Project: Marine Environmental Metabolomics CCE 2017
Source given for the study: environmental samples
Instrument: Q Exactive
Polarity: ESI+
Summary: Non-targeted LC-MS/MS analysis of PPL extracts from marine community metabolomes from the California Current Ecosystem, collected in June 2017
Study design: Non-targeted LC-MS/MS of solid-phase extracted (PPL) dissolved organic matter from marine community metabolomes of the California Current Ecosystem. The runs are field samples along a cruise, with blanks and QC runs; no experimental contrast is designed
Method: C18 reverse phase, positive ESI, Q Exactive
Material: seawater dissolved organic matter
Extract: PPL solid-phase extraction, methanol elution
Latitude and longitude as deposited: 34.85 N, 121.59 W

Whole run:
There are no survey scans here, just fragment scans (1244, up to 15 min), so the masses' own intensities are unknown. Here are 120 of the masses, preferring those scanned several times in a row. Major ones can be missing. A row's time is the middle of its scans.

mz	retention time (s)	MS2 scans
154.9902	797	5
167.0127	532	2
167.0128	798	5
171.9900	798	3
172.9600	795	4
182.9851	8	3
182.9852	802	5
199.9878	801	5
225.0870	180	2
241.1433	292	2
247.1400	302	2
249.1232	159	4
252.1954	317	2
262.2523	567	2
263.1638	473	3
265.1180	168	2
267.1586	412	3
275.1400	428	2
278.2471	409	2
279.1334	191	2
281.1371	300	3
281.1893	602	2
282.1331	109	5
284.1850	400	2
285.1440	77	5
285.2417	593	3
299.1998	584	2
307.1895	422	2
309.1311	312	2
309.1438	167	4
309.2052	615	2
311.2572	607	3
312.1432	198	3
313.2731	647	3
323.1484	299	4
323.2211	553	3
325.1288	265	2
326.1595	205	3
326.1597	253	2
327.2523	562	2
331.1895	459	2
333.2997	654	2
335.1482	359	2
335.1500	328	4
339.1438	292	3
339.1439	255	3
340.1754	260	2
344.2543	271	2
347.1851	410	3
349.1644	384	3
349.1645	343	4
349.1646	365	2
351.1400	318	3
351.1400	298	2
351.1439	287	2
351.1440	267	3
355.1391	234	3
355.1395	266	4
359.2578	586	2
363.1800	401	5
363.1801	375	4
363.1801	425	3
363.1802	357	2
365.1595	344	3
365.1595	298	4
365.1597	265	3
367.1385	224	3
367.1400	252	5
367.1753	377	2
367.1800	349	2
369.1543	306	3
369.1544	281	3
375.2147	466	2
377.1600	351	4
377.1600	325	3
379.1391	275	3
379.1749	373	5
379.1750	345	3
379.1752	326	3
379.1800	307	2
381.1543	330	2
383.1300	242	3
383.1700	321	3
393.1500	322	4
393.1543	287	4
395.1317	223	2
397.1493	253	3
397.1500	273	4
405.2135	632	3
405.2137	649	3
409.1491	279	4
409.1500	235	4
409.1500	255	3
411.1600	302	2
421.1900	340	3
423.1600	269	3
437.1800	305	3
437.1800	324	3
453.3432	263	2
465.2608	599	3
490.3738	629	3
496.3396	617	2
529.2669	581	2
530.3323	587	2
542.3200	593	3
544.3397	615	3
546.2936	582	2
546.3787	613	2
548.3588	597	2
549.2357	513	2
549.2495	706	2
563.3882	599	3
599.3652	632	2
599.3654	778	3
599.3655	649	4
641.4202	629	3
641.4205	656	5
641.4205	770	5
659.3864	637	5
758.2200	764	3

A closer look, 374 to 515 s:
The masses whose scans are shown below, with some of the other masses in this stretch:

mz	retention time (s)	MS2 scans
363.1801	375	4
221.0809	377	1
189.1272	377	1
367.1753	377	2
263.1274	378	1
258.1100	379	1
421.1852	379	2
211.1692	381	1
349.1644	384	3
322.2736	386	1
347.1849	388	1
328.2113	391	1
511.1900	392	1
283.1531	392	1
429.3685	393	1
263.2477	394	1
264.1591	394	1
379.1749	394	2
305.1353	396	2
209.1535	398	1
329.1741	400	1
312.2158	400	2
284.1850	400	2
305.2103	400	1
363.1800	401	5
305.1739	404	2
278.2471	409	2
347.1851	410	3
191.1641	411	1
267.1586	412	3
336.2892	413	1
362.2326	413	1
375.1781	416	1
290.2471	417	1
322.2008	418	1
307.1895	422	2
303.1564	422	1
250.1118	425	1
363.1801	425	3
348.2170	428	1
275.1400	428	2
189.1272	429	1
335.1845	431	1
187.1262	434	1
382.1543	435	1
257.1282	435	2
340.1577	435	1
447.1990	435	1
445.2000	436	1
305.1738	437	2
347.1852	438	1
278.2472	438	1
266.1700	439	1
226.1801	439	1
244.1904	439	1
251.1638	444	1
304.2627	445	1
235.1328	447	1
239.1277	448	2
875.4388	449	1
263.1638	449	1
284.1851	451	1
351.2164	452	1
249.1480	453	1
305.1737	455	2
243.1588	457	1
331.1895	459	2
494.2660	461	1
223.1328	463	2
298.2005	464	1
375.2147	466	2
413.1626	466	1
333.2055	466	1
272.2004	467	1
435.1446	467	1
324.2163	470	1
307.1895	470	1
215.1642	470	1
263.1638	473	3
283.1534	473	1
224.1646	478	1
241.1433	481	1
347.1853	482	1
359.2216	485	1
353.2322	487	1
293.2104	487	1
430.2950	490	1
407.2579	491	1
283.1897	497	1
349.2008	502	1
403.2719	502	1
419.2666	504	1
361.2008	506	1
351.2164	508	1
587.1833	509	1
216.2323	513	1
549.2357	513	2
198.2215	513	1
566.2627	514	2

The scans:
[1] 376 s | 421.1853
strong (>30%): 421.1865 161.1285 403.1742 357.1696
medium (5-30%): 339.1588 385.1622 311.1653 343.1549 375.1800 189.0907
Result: Precursor loses H2O to 403.1742, CH2O2 to 375.1800, CH2O2 + H2O to 357.1696. Low-mass fragments fit 161.1285 C7H17N2O2+. Formula: undetermined. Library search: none.

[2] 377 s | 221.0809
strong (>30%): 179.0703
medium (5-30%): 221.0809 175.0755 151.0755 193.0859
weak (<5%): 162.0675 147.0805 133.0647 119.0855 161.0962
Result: Ion formula C12H13O4+; adduct and structure open. Estimated probability 1.00.
Assigned peaks: m/z 221.0809 precursor; m/z 193.0859 C11H13O3+ (loss of CO); m/z 179.0703 C10H11O3+ (loss of C2H2O); m/z 175.0755 C11H11O2+ (loss of CH2O2); m/z 151.0755 C9H11O2+ (loss of C3H2O2); m/z 147.0805 C10H11O+ (loss of C2H2O3)

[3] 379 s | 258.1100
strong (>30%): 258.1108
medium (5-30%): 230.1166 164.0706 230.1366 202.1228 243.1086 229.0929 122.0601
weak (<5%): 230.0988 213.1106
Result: Low-mass fragments fit 122.0601 C7H8NO+. Formula: undetermined. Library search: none.

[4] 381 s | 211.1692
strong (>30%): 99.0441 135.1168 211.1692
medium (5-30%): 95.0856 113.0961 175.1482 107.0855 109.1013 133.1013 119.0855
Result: Ion formula C13H23O2+; adduct and structure open. Estimated probability 0.99.
Assigned peaks: m/z 211.1692 precursor; m/z 175.1482 C13H19+ (loss of 2 H2O); m/z 135.1168 C10H15+ (loss of C3H8O2); m/z 113.0961 C7H13O+ (loss of C6H10O); m/z 109.1013 C8H13+; m/z 107.0855 C8H11+; m/z 99.0441 C5H7O2+; m/z 95.0856 C7H11+

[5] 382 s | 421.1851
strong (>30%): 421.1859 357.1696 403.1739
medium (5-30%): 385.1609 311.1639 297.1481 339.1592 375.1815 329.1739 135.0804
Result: C22H29O8+; most likely C22H28O8 as [M+H]+. No structure assigned. Estimated probability 0.84.
Assigned peaks: m/z 421.1859 precursor; m/z 403.1739 C22H27O7+ (loss of H2O); m/z 375.1815 C21H27O6+ (loss of CH2O2); m/z 357.1696 C21H25O5+ (loss of CH2O2 + H2O); m/z 339.1592 C21H23O4+; m/z 329.1739 C20H25O4+ (loss of C2H4O4); m/z 311.1639 C20H23O3+; m/z 297.1481 C19H21O3+; m/z 135.0804 C9H11O+
Possible structures for C22H28O8 [M+H]+ (probability): CC1CC12C(=O)C1=C(C(=O)C2O)C2(C)CCCC(C)(CC(=O)O)C2C(O)C1OC=O: 10%; other: 90%

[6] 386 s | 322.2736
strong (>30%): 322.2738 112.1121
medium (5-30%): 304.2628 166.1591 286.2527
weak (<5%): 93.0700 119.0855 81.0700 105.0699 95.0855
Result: Ion formula C20H36NO2+; adduct and structure open. Estimated probability 1.00.
Assigned peaks: m/z 322.2738 precursor; m/z 304.2628 C20H34NO+ (loss of H2O); m/z 286.2527 C20H32N+ (loss of 2 H2O); m/z 166.1591 C11H20N+; m/z 119.0855 C9H11+; m/z 112.1121 C7H14N+; m/z 105.0699 C8H9+; m/z 95.0855 C7H11+; m/z 93.0700 C7H9+; m/z 81.0700 C6H9+
Possible structures for C20H35NO2 [M+H]+ (probability): CCC(O)C(C)=CCC(C)C=C1CN2CCCCC2C(C)(O)C1: 18%; other: 82%

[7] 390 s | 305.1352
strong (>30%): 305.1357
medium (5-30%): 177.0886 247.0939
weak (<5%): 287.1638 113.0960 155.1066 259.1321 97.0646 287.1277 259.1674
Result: C15H22NaO5+; most likely C15H22O5 as [M+Na]+. No structure assigned. Estimated probability 0.91.
Assigned peaks: m/z 305.1357 precursor; m/z 247.0939 C12H16NaO4+ (loss of C3H6O); m/z 177.0886 C9H14NaO2+; m/z 155.1066 C9H15O2+; m/z 113.0960 C7H13O+; m/z 97.0646 C6H9O+

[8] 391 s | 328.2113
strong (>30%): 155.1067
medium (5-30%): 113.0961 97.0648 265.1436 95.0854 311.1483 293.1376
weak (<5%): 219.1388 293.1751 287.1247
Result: Tentative composition C17H30NO5+. Estimated probability 0.53.
Assigned peaks: m/z 265.1436 C15H21O4+; m/z 219.1388 C14H19O2+; m/z 155.1067 C9H15O2+; m/z 113.0961 C7H13O+; m/z 97.0648 C6H9O+; m/z 95.0854 C7H11+

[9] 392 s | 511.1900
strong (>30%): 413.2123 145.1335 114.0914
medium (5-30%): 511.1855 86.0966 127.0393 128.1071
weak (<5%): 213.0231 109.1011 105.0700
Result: Precursor loses H3PO4 to 413.2123. Low-mass fragments fit 145.1335 C7H17N2O+, 128.1071 C7H14NO+, 127.0393 C6H7O3+, 114.0914 C6H12NO+, 86.0966 C5H12N+. Commonly read as 86.0966 (leucine or isoleucine immonium), though other structures fit. Formula: undetermined. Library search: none.

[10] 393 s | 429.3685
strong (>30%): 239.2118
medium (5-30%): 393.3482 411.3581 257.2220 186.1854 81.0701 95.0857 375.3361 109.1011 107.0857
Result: Ion formula C24H49N2O4+; adduct and structure open. Estimated probability 0.96.
Assigned peaks: m/z 411.3581 C24H47N2O3+ (loss of H2O); m/z 393.3482 C24H45N2O2+ (loss of 2 H2O); m/z 375.3361 C24H43N2O+ (loss of 3 H2O); m/z 257.2220 C14H29N2O2+; m/z 239.2118 C14H27N2O+; m/z 186.1854 C11H24NO+; m/z 109.1011 C8H13+; m/z 107.0857 C8H11+; m/z 95.0857 C7H11+; m/z 81.0701 C6H9+

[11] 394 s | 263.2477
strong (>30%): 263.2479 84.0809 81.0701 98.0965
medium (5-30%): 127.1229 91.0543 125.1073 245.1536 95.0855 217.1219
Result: Ion formula C17H31N2+; adduct and structure open. Estimated probability 0.99.
Assigned peaks: m/z 263.2479 precursor; m/z 127.1229 C7H15N2+; m/z 125.1073 C7H13N2+; m/z 98.0965 C6H12N+; m/z 95.0855 C7H11+; m/z 91.0543 C7H7+; m/z 84.0809 C5H10N+; m/z 81.0701 C6H9+

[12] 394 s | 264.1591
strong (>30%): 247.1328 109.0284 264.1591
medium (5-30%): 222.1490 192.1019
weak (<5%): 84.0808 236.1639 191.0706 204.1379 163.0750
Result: Ion formula C15H22NO3+; adduct and structure open. Estimated probability 0.99.
Assigned peaks: m/z 264.1591 precursor; m/z 247.1328 C15H19O3+ (loss of NH3); m/z 236.1639 C14H22NO2+ (loss of CO); m/z 222.1490 C13H20NO2+ (loss of C2H2O); m/z 204.1379 C13H18NO+ (loss of C2H4O2); m/z 192.1019 C11H14NO2+ (loss of C4H8O); m/z 191.0706 C11H11O3+ (loss of C4H11N); m/z 163.0750 C10H11O2+; m/z 109.0284 C6H5O2+; m/z 84.0808 C5H10N+

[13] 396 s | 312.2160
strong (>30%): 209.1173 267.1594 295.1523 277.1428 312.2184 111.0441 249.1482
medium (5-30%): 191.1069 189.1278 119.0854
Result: Tentative composition C17H30NO4+. This scan alone may not settle the call. Estimated probability 0.51.
Assigned peaks: m/z 312.2184 precursor; m/z 267.1594 C15H23O4+ (loss of C2H7N); m/z 249.1482 C15H21O3+; m/z 209.1173 C12H17O3+; m/z 119.0854 C9H11+; m/z 111.0441 C6H7O2+

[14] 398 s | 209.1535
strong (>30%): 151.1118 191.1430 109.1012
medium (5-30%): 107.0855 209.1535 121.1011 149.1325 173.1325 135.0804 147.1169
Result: Ion formula C13H21O2+; adduct and structure open. Estimated probability 1.00.
Assigned peaks: m/z 209.1535 precursor; m/z 191.1430 C13H19O+ (loss of H2O); m/z 173.1325 C13H17+ (loss of 2 H2O); m/z 151.1118 C10H15O+ (loss of C3H6O); m/z 149.1325 C11H17+ (loss of C2H4O2); m/z 147.1169 C11H15+ (loss of C2H6O2); m/z 135.0804 C9H11O+ (loss of C4H10O); m/z 121.1011 C9H13+ (loss of C4H8O2); m/z 109.1012 C8H13+; m/z 107.0855 C8H11+

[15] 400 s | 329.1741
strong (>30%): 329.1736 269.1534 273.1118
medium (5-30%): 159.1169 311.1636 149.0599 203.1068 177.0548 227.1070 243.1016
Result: Ion formula C20H25O4+; adduct and structure open. Estimated probability 1.00.
Assigned peaks: m/z 329.1736 precursor; m/z 311.1636 C20H23O3+ (loss of H2O); m/z 273.1118 C16H17O4+ (loss of C4H8); m/z 269.1534 C18H21O2+ (loss of C2H4O2); m/z 243.1016 C15H15O3+ (loss of C5H10O); m/z 227.1070 C15H15O2+; m/z 203.1068 C13H15O2+; m/z 177.0548 C10H9O3+; m/z 159.1169 C12H15+; m/z 149.0599 C9H9O2+

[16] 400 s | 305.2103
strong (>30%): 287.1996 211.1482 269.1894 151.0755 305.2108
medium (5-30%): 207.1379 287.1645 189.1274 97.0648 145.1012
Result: C19H29O3+; most likely C19H28O3 as [M+H]+. No structure assigned. Estimated probability 0.78.
Assigned peaks: m/z 305.2108 precursor; m/z 287.1996 C19H27O2+ (loss of H2O); m/z 269.1894 C19H25O+ (loss of 2 H2O); m/z 211.1482 C16H19+; m/z 207.1379 C13H19O2+ (loss of C6H10O); m/z 189.1274 C13H17O+; m/z 151.0755 C9H11O2+; m/z 97.0648 C6H9O+
Possible structures for C19H28O3 [M+H]+ (probability): 6beta-hydroxytestosterone, CC12CCC(=O)C=C1C(O)CC1C2CCC2(C)C(O)CCC12: 7%; 14 alpha-hydroxytestosterone, CC12CCC(=O)C=C1CCC1C2CCC2(C)C(O)CCC12O: 4%; other: 89%

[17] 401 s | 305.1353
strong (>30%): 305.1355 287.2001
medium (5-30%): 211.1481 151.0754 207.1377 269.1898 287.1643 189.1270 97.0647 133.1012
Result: C15H22NaO5+; most likely C15H22O5 as [M+Na]+. No structure assigned. Estimated probability 0.77.
Assigned peaks: m/z 305.1355 precursor; m/z 207.1377 C13H19O2+ (loss of C2H3NaO3); m/z 189.1270 C13H17O+; m/z 151.0754 C9H11O2+; m/z 97.0647 C6H9O+

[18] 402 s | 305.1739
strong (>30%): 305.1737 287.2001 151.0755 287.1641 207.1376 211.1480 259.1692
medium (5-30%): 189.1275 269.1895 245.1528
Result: Tentative composition C18H25O4+. Estimated probability 0.81.
Assigned peaks: m/z 305.1737 precursor; m/z 287.1641 C18H23O3+ (loss of H2O); m/z 259.1692 C17H23O2+ (loss of CH2O2); m/z 245.1528 C16H21O2+ (loss of C2H4O2); m/z 211.1480 C16H19+ (loss of C2H6O4); m/z 207.1376 C13H19O2+ (loss of C5H6O2); m/z 189.1275 C13H17O+; m/z 151.0755 C9H11O2+

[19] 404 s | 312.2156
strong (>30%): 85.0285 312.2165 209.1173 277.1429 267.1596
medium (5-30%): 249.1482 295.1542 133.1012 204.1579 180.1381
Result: Tentative composition C17H30NO4+. This scan alone may not settle the call. Estimated probability 0.54.
Assigned peaks: m/z 312.2165 precursor; m/z 267.1596 C15H23O4+ (loss of C2H7N); m/z 249.1482 C15H21O3+; m/z 209.1173 C12H17O3+; m/z 180.1381 C11H18NO+; m/z 85.0285 C4H5O2+

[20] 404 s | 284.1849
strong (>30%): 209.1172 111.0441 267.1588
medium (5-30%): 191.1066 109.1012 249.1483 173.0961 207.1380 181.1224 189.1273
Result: C15H26NO4+; most likely C15H22O4 as [M+NH4]+. No structure assigned. Estimated probability 1.00.
Assigned peaks: m/z 267.1588 C15H23O4+ (loss of NH3); m/z 249.1483 C15H21O3+ (loss of H2O + NH3); m/z 209.1172 C12H17O3+ (loss of C3H9NO); m/z 207.1380 C13H19O2+ (loss of C2H7NO2); m/z 191.1066 C12H15O2+; m/z 189.1273 C13H17O+; m/z 181.1224 C11H17O2+; m/z 173.0961 C12H13O+; m/z 111.0441 C6H7O2+; m/z 109.1012 C8H13+

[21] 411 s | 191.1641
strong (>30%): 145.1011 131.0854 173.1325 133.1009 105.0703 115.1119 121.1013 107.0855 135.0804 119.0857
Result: C10H23O3+; most likely C10H22O3 as [M+H]+. No structure assigned. Some main peaks are unassigned, so the spectrum may be mixed.

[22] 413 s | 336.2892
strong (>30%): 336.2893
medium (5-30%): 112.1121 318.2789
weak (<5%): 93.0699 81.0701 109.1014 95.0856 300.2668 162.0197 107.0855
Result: Ion formula C21H38NO2+; adduct and structure open. Estimated probability 0.98.
Assigned peaks: m/z 336.2893 precursor; m/z 318.2789 C21H36NO+ (loss of H2O); m/z 112.1121 C7H14N+; m/z 109.1014 C8H13+; m/z 107.0855 C8H11+; m/z 95.0856 C7H11+; m/z 93.0699 C7H9+; m/z 81.0701 C6H9+

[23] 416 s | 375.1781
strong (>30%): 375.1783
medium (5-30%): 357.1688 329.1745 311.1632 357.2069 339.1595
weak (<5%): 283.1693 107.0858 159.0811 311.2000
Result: Ion formula C21H27O6+; adduct and structure open. Estimated probability 1.00.
Assigned peaks: m/z 375.1783 precursor; m/z 357.1688 C21H25O5+ (loss of H2O); m/z 339.1595 C21H23O4+ (loss of 2 H2O); m/z 329.1745 C20H25O4+ (loss of CH2O2); m/z 311.1632 C20H23O3+ (loss of CH2O2 + H2O); m/z 283.1693 C19H23O2+ (loss of C2H4O4); m/z 159.0811 C11H11O+; m/z 107.0858 C8H11+

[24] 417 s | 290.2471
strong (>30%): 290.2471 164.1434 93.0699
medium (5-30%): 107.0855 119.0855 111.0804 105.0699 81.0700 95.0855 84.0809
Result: Ion formula C19H32NO+; adduct and structure open. Estimated probability 0.95.
Assigned peaks: m/z 290.2471 precursor; m/z 164.1434 C11H18N+; m/z 119.0855 C9H11+; m/z 111.0804 C7H11O+; m/z 107.0855 C8H11+; m/z 105.0699 C8H9+; m/z 95.0855 C7H11+; m/z 93.0699 C7H9+; m/z 84.0809 C5H10N+; m/z 81.0700 C6H9+

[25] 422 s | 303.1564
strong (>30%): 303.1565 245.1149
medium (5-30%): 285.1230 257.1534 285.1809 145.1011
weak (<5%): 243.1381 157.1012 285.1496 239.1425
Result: Tentative composition C16H24NaO4+. The call may need more than this one scan. Estimated probability 0.58.
Assigned peaks: m/z 303.1565 precursor; m/z 245.1149 C13H18NaO3+ (loss of C3H6O); m/z 243.1381 C16H19O2+; m/z 157.1012 C12H13+

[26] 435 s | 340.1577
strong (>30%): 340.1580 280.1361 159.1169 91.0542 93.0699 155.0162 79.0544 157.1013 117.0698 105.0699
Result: Ion C17H26NO4S+; neutral C17H25NO4S, RDBE 6; structure open.
Assigned peaks: m/z 340.1580 precursor; m/z 280.1361 C15H22NO2S+ (loss of C2H4O2); m/z 159.1169 C12H15+; m/z 157.1013 C12H13+; m/z 155.0162 C7H7O2S+; m/z 117.0698 C9H9+; m/z 105.0699 C8H9+; m/z 93.0699 C7H9+; m/z 91.0542 C7H7+; m/z 79.0544 C6H7+

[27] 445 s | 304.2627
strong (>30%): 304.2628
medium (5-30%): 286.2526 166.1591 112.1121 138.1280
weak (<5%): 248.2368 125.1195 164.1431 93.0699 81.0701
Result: Ion formula C20H34NO+; adduct and structure open. Estimated probability 0.93.
Assigned peaks: m/z 304.2628 precursor; m/z 286.2526 C20H32N+ (loss of H2O); m/z 248.2368 C17H30N+ (loss of C3H4O); m/z 166.1591 C11H20N+; m/z 164.1431 C11H18N+; m/z 138.1280 C9H16N+; m/z 112.1121 C7H14N+; m/z 93.0699 C7H9+; m/z 81.0701 C6H9+

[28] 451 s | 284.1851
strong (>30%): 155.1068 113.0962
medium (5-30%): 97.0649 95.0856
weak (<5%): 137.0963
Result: Ion formula C15H26NO4+; adduct and structure open. Estimated probability 1.00.
Assigned peaks: m/z 155.1068 C9H15O2+; m/z 113.0962 C7H13O+; m/z 97.0649 C6H9O+; m/z 95.0856 C7H11+

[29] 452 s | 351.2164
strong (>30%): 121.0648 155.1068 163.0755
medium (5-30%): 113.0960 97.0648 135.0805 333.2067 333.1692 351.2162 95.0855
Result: Ion formula C20H31O5+; adduct and structure open. Estimated probability 0.99.
Assigned peaks: m/z 351.2162 precursor; m/z 333.2067 C20H29O4+ (loss of H2O); m/z 163.0755 C10H11O2+; m/z 155.1068 C9H15O2+; m/z 135.0805 C9H11O+; m/z 121.0648 C8H9O+; m/z 113.0960 C7H13O+; m/z 97.0648 C6H9O+; m/z 95.0855 C7H11+

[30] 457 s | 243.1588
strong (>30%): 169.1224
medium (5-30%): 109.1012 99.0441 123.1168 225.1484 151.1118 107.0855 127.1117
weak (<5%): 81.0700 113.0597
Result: C13H23O4+; most likely C13H22O4 as [M+H]+. No structure assigned. Estimated probability 0.89.
Assigned peaks: m/z 225.1484 C13H21O3+ (loss of H2O); m/z 169.1224 C10H17O2+ (loss of C3H6O2); m/z 151.1118 C10H15O+ (loss of C3H8O3); m/z 127.1117 C8H15O+; m/z 123.1168 C9H15+; m/z 109.1012 C8H13+; m/z 107.0855 C8H11+; m/z 99.0441 C5H7O2+; m/z 81.0700 C6H9+

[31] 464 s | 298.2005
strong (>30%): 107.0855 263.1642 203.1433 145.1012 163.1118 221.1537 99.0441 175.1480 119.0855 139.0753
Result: Ion formula C16H28NO4+; adduct and structure open. Estimated probability 1.00.
Assigned peaks: m/z 263.1642 C16H23O3+ (loss of H2O + NH3); m/z 221.1537 C14H21O2+ (loss of C2H7NO2); m/z 203.1433 C14H19O+; m/z 175.1480 C13H19+; m/z 163.1118 C11H15O+; m/z 139.0753 C8H11O2+; m/z 119.0855 C9H11+; m/z 107.0855 C8H11+; m/z 99.0441 C5H7O2+

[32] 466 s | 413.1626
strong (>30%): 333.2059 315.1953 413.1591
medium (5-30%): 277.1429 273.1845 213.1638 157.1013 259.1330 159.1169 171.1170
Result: C20H29O7S+; most likely C20H28O7S as [M+H]+. No structure assigned. This ion alone may not settle the call. Estimated probability 0.91.
Assigned peaks: m/z 413.1591 precursor; m/z 333.2059 C20H29O4+ (loss of SO3); m/z 315.1953 C20H27O3+ (loss of H2O4S); m/z 277.1429 C16H21O4+; m/z 273.1845 C18H25O2+; m/z 259.1330 C16H19O3+; m/z 213.1638 C16H21+; m/z 171.1170 C13H15+; m/z 159.1169 C12H15+; m/z 157.1013 C12H13+

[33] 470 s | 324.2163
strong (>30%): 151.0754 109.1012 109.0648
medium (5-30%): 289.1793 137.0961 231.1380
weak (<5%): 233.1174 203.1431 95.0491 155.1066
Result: Ion formula C18H30NO4+; adduct and structure open. Estimated probability 1.00.
Assigned peaks: m/z 289.1793 C18H25O3+ (loss of H2O + NH3); m/z 231.1380 C15H19O2+; m/z 203.1431 C14H19O+; m/z 151.0754 C9H11O2+; m/z 137.0961 C9H13O+; m/z 109.1012 C8H13+; m/z 109.0648 C7H9O+

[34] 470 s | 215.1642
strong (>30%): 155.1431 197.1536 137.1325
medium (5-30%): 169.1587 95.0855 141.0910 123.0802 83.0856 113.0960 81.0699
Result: C12H23O3+; most likely C12H22O3 as [M+H]+. No structure assigned. Estimated probability 0.97.
Assigned peaks: m/z 197.1536 C12H21O2+ (loss of H2O); m/z 169.1587 C11H21O+ (loss of CH2O2); m/z 155.1431 C10H19O+ (loss of C2H4O2); m/z 141.0910 C8H13O2+ (loss of C4H10O); m/z 137.1325 C10H17+ (loss of C2H6O3); m/z 113.0960 C7H13O+; m/z 95.0855 C7H11+; m/z 83.0856 C6H11+; m/z 81.0699 C6H9+

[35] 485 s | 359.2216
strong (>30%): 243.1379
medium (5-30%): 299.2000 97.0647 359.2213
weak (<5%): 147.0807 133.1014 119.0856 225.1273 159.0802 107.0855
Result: Ion formula C22H31O4+; adduct and structure open. Estimated probability 0.99.
Assigned peaks: m/z 359.2213 precursor; m/z 299.2000 C20H27O2+ (loss of C2H4O2); m/z 243.1379 C16H19O2+; m/z 147.0807 C10H11O+; m/z 97.0647 C6H9O+

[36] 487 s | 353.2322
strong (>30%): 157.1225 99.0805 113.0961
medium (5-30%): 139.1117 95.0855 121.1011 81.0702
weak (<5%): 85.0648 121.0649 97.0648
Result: Ion formula C20H33O5+; adduct and structure open. Estimated probability 0.96.
Assigned peaks: m/z 157.1225 C9H17O2+; m/z 139.1117 C9H15O+; m/z 121.1011 C9H13+; m/z 113.0961 C7H13O+; m/z 99.0805 C6H11O+; m/z 95.0855 C7H11+; m/z 81.0702 C6H9+

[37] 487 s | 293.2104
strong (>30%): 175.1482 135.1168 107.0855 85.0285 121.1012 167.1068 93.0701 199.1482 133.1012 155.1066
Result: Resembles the [M+H-H2O]+ spectrum of 5-hydroxyculmorin (CC1(C)C(O)CCC2(C)C3C(O)CC2(C)C(O)C31, m/z 237.1849); the precursor differs by +C3H4O. Ion formula C18H29O3+. The scaffold is a hypothesis.
Assigned peaks: m/z 175.1482 C13H19+; m/z 167.1068 C10H15O2+; m/z 155.1066 C9H15O2+; m/z 135.1168 C10H15+; m/z 121.1012 C9H13+; m/z 107.0855 C8H11+; m/z 93.0701 C7H9+

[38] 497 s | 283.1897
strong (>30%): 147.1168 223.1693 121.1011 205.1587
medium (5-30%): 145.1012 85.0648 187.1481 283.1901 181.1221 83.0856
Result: C16H27O4+; most likely C16H26O4 as [M+H]+. No structure assigned. Estimated probability 0.90.
Assigned peaks: m/z 283.1901 precursor; m/z 223.1693 C14H23O2+ (loss of C2H4O2); m/z 205.1587 C14H21O+ (loss of C2H6O3); m/z 187.1481 C14H19+; m/z 181.1221 C11H17O2+; m/z 147.1168 C11H15+; m/z 121.1011 C9H13+; m/z 85.0648 C5H9O+; m/z 83.0856 C6H11+

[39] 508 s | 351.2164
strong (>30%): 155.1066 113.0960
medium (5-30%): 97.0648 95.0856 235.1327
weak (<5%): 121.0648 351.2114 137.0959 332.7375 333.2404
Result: Ion formula C20H31O5+; adduct and structure open. Estimated probability 0.99.
Assigned peaks: m/z 235.1327 C14H19O3+; m/z 155.1066 C9H15O2+; m/z 121.0648 C8H9O+; m/z 113.0960 C7H13O+; m/z 97.0648 C6H9O+; m/z 95.0856 C7H11+

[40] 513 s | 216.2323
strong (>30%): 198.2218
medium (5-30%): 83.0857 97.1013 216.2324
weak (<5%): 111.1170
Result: A weak lead: SPB 13:0;O, C13H29NO, [M+H]+. Estimated probability 0.59.
Assigned peaks: m/z 216.2324 precursor; m/z 198.2218 C13H28N+ (loss of H2O); m/z 97.1013 C7H13+; m/z 83.0857 C6H11+

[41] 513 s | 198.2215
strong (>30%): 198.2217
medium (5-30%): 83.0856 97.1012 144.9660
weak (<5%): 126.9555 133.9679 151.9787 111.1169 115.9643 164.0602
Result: Appears at about the same time as scan 40, and the two masses fit one molecule, C13H29NO, as [M+H]+ there and [M+H-H2O]+ here. That would make the ion C13H28N+.
Assigned peaks: m/z 198.2217 precursor; m/z 111.1169 C8H15+ (loss of C5H13N); m/z 97.1012 C7H13+; m/z 83.0856 C6H11+

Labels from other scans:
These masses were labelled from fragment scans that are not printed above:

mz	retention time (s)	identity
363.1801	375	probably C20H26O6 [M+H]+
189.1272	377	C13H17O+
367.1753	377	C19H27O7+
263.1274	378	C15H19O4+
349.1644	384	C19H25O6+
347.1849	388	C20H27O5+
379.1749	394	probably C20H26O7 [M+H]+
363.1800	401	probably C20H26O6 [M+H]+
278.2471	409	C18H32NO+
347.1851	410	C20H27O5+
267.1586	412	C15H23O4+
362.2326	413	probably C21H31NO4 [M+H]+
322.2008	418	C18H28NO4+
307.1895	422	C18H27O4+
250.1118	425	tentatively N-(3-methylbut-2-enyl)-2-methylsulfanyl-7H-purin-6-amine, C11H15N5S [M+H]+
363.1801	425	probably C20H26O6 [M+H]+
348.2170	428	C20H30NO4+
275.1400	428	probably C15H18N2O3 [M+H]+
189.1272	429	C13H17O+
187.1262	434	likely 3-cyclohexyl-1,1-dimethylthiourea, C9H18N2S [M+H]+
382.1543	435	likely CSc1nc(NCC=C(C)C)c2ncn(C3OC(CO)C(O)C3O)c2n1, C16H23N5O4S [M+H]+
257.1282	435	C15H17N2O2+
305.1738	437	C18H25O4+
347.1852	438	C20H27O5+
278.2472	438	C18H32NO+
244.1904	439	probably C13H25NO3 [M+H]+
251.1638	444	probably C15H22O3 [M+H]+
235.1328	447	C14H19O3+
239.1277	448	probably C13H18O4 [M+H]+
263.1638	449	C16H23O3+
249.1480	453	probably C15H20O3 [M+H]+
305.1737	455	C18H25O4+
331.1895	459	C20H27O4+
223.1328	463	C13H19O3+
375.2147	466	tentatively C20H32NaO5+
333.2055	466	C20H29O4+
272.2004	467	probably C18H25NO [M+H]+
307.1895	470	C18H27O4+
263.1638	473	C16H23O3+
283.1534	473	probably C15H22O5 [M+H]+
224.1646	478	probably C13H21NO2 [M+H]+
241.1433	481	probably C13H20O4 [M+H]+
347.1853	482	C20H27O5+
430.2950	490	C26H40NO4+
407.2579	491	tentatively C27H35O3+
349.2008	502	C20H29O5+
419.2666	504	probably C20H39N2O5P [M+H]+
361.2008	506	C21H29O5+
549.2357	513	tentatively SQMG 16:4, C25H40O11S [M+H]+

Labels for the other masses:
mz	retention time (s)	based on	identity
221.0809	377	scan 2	C12H13O4+
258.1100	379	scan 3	unknown
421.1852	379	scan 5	probably C22H28O8 [M+H]+
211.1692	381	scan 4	C13H23O2+
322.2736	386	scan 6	C20H36NO2+
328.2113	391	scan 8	tentatively C17H30NO5+
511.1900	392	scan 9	unknown
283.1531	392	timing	probably [M+H]+ of the molecule that gives 305.1353 (C15H22O5)
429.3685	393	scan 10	C24H49N2O4+
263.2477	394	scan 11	C17H31N2+
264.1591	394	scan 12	C15H22NO3+
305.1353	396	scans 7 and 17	probably C15H22O5 [M+Na]+
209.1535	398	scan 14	C13H21O2+
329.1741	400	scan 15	C20H25O4+
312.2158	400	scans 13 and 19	tentatively C17H30NO4+
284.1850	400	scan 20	probably C15H22O4 [M+NH4]+
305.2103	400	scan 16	probably C19H28O3 [M+H]+
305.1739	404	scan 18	tentatively C18H25O4+
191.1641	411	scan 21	probably C10H22O3 [M+H]+ (the spectrum may be mixed)
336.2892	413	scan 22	C21H38NO2+
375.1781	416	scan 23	C21H27O6+
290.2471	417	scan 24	C19H32NO+
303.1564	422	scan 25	tentatively C16H24NaO4+
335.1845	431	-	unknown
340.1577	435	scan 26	C17H26NO4S+
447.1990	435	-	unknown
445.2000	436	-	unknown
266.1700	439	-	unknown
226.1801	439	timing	probably [M+H-H2O]+ of the molecule that gives 244.1904 (C13H25NO3)
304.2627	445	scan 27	C20H34NO+
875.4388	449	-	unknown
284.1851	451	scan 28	C15H26NO4+
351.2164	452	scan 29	C20H31O5+
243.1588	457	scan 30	probably C13H22O4 [M+H]+
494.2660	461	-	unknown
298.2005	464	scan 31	C16H28NO4+
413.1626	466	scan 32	probably C20H28O7S [M+H]+
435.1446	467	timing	probably [M+Na]+ of the molecule that gives 413.1626 (C20H28O7S)
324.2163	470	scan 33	C18H30NO4+
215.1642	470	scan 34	probably C12H22O3 [M+H]+
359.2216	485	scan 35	C22H31O4+
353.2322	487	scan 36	C20H33O5+
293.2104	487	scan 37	C18H29O3+
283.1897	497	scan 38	probably C16H26O4 [M+H]+
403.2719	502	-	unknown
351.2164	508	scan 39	C20H31O5+
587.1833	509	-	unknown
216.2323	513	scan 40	tentatively SPB 13:0;O, C13H29NO [M+H]+
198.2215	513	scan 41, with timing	probably [M+H-H2O]+ of the molecule that gives 216.2323 (tentatively SPB 13:0;O)
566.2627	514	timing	probably [M+NH4]+ of the molecule that gives 549.2357 (tentatively SQMG 16:4)

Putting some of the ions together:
- At 396 s, 2 masses probably come from one molecule, C15H22O5: 305.1353 [M+Na]+ and 283.1531 [M+H]+.
- At 439 s, 2 masses probably come from one molecule, C13H25NO3: 244.1904 [M+H]+ and 226.1801 [M+H-H2O]+.
- At 466 s, 2 masses probably come from one molecule, C20H28O7S: 413.1626 [M+H]+ and 435.1446 [M+Na]+.
- At 513 s, 2 masses probably come from one molecule, tentatively SPB 13:0;O (C13H29NO): 216.2323 [M+H]+ and 198.2215 [M+H-H2O]+.
- At 513 s, 2 masses probably come from one molecule, tentatively SQMG 16:4 (C25H40O11S): 549.2357 [M+H]+ and 566.2627 [M+NH4]+.